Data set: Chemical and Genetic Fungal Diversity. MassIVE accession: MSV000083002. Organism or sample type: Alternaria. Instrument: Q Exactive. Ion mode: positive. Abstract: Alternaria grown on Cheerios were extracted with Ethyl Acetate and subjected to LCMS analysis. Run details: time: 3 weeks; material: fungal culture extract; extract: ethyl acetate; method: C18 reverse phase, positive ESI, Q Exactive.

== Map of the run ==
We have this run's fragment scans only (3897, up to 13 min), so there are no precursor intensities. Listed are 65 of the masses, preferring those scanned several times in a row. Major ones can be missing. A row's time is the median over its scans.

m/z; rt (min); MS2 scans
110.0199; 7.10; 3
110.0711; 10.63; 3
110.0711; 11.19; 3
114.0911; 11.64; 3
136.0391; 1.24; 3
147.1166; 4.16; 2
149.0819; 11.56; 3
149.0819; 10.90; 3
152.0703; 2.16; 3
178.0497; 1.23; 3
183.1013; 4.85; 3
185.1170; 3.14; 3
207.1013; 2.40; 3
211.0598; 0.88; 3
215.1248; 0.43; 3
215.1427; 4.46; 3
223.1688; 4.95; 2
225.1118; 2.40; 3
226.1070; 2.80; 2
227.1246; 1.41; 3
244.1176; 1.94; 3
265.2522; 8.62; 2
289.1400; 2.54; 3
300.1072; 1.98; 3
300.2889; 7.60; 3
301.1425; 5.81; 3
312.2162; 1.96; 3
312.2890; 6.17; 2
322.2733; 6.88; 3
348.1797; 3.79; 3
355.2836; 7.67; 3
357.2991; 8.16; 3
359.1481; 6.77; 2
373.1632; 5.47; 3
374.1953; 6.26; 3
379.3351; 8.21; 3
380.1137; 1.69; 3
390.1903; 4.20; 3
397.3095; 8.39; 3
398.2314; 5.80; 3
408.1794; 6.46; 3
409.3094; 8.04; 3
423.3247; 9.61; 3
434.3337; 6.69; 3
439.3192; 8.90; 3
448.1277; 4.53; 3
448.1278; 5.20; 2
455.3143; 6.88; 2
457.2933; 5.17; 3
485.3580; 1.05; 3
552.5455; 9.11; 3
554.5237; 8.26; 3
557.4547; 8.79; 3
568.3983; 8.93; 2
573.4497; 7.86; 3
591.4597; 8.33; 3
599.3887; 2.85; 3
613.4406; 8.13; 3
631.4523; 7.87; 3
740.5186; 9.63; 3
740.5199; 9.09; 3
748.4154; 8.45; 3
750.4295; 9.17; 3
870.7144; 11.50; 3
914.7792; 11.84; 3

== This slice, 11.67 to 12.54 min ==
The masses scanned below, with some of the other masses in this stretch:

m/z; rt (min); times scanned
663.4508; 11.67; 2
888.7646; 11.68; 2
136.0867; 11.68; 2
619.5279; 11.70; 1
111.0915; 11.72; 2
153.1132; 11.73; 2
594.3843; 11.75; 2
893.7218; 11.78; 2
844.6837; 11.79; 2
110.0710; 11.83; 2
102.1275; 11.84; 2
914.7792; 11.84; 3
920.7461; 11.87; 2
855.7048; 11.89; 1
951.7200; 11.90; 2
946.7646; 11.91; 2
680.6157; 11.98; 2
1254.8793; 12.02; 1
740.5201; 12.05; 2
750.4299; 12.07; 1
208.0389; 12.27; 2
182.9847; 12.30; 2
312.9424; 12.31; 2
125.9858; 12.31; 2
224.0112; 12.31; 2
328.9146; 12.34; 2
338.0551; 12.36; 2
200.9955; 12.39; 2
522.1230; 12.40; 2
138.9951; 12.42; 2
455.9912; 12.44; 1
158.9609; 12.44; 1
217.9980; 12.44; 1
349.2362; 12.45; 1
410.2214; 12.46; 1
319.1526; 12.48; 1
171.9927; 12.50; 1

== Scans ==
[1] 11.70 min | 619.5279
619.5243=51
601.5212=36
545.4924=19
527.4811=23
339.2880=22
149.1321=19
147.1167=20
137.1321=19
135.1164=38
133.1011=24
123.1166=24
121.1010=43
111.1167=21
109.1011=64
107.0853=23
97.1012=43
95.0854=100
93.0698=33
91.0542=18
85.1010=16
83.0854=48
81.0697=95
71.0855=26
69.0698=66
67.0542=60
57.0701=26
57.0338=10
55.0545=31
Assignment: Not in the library, but it fragments like DG 36:2 offset by -2.0157 = -H2. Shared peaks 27, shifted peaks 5. Ion C39H71O5+, neutral C39H70O5. Probably two fewer hydrogens (one more ring or double bond); the site is not known. The formula is firmer than the structure.
Peak formulas, by exact mass: 55.0545 C4H7+; 57.0338 C3H5O+; 57.0701 C4H9+; 67.0542 C5H7+; 69.0698 C5H9+; 71.0855 C5H11+; 81.0697 C6H9+; 83.0854 C6H11+; 85.1010 C6H13+; 91.0542 C7H7+; 93.0698 C7H9+; 95.0854 C7H11+; 97.1012 C7H13+; 107.0853 C8H11+; 109.1011 C8H13+; 111.1167 C8H15+; 123.1166 C9H15+; 135.1164 C10H15+; 137.1321 C10H17+; 149.1321 C11H17+; 619.5243 precursor

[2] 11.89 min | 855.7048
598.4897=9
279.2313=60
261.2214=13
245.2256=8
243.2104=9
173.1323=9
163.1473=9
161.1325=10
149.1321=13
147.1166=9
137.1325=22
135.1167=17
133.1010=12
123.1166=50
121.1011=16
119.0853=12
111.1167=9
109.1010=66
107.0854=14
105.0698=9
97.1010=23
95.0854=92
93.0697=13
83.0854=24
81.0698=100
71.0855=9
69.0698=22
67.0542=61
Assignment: Fragments with one fitting formula: 173.1323 C13H17+, 163.1473 C12H19+, 161.1325 C12H17+, 149.1321 C11H17+, 137.1325 C10H17+, 135.1167 C10H15+, 123.1166 C9H15+, 119.0853 C9H11+, 111.1167 C8H15+, 109.1010 C8H13+, 107.0854 C8H11+, 105.0698 C8H9+, 97.1010 C7H13+, 95.0854 C7H11+, 93.0697 C7H9+, 83.0854 C6H11+, 81.0698 C6H9+, 71.0855 C5H11+, 69.0698 C5H9+, 67.0542 C5H7+. Formula: undetermined. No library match.

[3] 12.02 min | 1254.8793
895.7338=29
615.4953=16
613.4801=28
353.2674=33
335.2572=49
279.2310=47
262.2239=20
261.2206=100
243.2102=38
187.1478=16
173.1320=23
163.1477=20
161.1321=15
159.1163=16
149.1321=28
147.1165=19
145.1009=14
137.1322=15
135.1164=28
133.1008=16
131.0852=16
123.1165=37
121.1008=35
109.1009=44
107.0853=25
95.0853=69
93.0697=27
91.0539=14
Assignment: Fragments with one fitting formula: 173.1320 C13H17+, 163.1477 C12H19+, 161.1321 C12H17+, 159.1163 C12H15+, 149.1321 C11H17+, 145.1009 C11H13+, 137.1322 C10H17+, 135.1164 C10H15+, 131.0852 C10H11+, 123.1165 C9H15+, 109.1009 C8H13+, 107.0853 C8H11+, 95.0853 C7H11+, 93.0697 C7H9+, 91.0539 C7H7+. Formula: undetermined. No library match.

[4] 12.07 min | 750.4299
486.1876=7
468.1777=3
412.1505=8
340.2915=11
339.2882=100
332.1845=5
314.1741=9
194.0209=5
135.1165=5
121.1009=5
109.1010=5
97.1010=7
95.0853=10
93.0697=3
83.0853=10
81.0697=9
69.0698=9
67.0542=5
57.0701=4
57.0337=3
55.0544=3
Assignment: Fragments with one fitting formula: 109.1010 C8H13+, 97.1010 C7H13+, 95.0853 C7H11+, 83.0853 C6H11+, 81.0697 C6H9+, 69.0698 C5H9+, 67.0542 C5H7+. Candidate ion formulas, none certain: C42H60N3O9+, score 0.31. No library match.

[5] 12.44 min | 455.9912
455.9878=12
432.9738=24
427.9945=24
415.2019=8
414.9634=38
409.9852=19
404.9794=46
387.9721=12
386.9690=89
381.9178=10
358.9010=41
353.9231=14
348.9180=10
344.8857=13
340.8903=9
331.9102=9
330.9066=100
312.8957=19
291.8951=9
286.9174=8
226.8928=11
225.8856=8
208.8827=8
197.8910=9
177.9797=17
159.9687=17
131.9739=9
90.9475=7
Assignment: Likely inorganic or metal-containing ion.

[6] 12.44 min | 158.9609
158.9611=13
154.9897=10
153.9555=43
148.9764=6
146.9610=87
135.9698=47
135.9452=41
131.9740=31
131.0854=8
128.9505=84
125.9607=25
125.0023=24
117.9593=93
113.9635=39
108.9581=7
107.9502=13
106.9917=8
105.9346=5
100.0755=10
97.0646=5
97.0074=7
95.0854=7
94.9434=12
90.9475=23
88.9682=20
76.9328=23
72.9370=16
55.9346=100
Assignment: Likely inorganic or metal-containing ion.

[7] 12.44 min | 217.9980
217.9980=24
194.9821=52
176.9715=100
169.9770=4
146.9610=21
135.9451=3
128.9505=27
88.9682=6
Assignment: Likely inorganic or metal-containing ion.

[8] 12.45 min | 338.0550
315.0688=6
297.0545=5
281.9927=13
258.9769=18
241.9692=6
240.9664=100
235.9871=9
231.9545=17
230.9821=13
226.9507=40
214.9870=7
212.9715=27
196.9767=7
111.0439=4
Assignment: Likely inorganic or metal-containing ion.

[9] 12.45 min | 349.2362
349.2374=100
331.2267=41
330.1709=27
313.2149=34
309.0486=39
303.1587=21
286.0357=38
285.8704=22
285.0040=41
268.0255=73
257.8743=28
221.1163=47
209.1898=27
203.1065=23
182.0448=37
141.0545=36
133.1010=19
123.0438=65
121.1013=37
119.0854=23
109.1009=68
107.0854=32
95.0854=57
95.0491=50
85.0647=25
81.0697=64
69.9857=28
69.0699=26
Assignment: Ion formula C21H33O4+; adduct and structure open.
Peak formulas, by exact mass: 69.0699 C5H9+; 81.0697 C6H9+; 85.0647 C5H9O+; 95.0491 C6H7O+; 95.0854 C7H11+; 107.0854 C8H11+; 109.1009 C8H13+; 119.0854 C9H11+; 123.0438 C7H7O2+; 141.0545 C7H9O3+; 203.1065 C13H15O2+ (loss of C8H18O2); 209.1898 C14H25O+ (loss of C7H8O3); 221.1163 C13H17O3+ (loss of C8H16O); 313.2149 C21H29O2+ (loss of 2 H2O); 331.2267 C21H31O3+ (loss of H2O); 349.2374 precursor
Ranked candidates for C21H32O4 [M+H]+: ACTG-toxin A, CC(C)=CCCC(C)C1=CCC(C)(O)C1CC1=C(O)C(O)CCC1=O: 0.21; Tricycloalternarene 1a, CC(CO)CCCC(C)C1=CCC2(C)OC3=C(CC12)C(=O)CCC3O: 0.08; Tricycloalternarene I, CC(C)=CCCC(C)(O)C1CCC2(C)OC3=C(CC12)C(=O)C(O)CC3: 0.06; Tricycloalternarene 1b, CC(CO)CCCC(C)C1=CCC2(C)OC3=C(CC12)C(=O)C(O)CC3: 0.06; Tricycloalternarene c, CC(C)=CCCC(C)(O)C1CCC2(C)OC3=C(CC12)C(=O)CCC3O: 0.03; none of these: 0.56

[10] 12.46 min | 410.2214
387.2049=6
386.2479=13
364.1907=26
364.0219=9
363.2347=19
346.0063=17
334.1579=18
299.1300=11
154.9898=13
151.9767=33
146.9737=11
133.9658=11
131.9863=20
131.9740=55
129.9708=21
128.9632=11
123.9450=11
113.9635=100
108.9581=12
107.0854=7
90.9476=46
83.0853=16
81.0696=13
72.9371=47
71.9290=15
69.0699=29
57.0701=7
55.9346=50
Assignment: Fragments with one fitting formula: 107.0854 C8H11+, 83.0853 C6H11+, 81.0696 C6H9+, 69.0699 C5H9+, 57.0701 C4H9+. Formula: undetermined. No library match.

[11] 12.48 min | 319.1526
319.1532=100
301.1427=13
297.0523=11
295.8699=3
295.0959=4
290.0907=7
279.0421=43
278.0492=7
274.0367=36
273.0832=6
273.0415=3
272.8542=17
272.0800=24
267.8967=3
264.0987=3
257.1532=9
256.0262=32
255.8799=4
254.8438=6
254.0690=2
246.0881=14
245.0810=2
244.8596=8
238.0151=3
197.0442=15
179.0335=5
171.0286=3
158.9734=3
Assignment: Ion formula C18H23O5+; adduct and structure open. This scan alone may not settle the call. Some main peaks are unassigned, so the spectrum may be mixed.

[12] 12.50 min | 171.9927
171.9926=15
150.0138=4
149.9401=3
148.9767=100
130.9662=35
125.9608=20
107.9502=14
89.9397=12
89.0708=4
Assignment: Likely inorganic or metal-containing ion.

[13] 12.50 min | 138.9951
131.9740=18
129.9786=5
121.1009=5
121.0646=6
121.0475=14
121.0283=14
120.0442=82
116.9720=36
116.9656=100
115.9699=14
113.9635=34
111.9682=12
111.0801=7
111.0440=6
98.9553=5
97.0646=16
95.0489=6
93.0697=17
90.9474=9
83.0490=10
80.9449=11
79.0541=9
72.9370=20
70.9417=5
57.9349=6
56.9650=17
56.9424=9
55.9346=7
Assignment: Likely inorganic or metal-containing ion.

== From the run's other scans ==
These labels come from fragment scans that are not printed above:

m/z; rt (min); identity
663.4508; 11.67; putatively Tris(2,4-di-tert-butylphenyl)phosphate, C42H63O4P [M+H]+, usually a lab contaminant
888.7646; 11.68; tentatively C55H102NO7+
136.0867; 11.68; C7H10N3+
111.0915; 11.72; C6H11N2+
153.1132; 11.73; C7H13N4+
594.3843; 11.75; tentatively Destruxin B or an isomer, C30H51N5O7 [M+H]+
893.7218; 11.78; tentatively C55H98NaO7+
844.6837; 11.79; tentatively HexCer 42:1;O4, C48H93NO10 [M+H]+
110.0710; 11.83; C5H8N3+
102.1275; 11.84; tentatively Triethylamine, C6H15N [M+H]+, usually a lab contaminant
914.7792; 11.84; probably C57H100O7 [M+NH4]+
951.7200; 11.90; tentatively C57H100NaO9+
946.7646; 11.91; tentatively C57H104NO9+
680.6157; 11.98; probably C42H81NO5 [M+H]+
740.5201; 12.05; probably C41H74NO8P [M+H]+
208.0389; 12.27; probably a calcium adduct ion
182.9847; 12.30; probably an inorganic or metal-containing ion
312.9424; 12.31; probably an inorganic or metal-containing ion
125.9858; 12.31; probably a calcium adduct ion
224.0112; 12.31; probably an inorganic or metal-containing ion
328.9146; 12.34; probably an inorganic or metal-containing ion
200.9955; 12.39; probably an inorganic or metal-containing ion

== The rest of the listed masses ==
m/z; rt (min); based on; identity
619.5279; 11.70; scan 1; C39H71O5+
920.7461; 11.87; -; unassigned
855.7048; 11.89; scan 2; unassigned
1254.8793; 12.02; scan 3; unassigned
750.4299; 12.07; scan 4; unassigned
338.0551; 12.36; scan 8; probably an inorganic or metal-containing ion
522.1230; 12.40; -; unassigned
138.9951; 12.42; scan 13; probably an inorganic or metal-containing ion
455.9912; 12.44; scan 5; probably an inorganic or metal-containing ion
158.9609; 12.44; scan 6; probably an inorganic or metal-containing ion
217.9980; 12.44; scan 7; probably an inorganic or metal-containing ion
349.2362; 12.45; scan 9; C21H33O4+
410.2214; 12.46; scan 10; unassigned
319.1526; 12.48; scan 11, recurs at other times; probably C18H23O5+ (the spectrum may be mixed) (perhaps background, or a peak's tail)
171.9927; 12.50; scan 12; probably an inorganic or metal-containing ion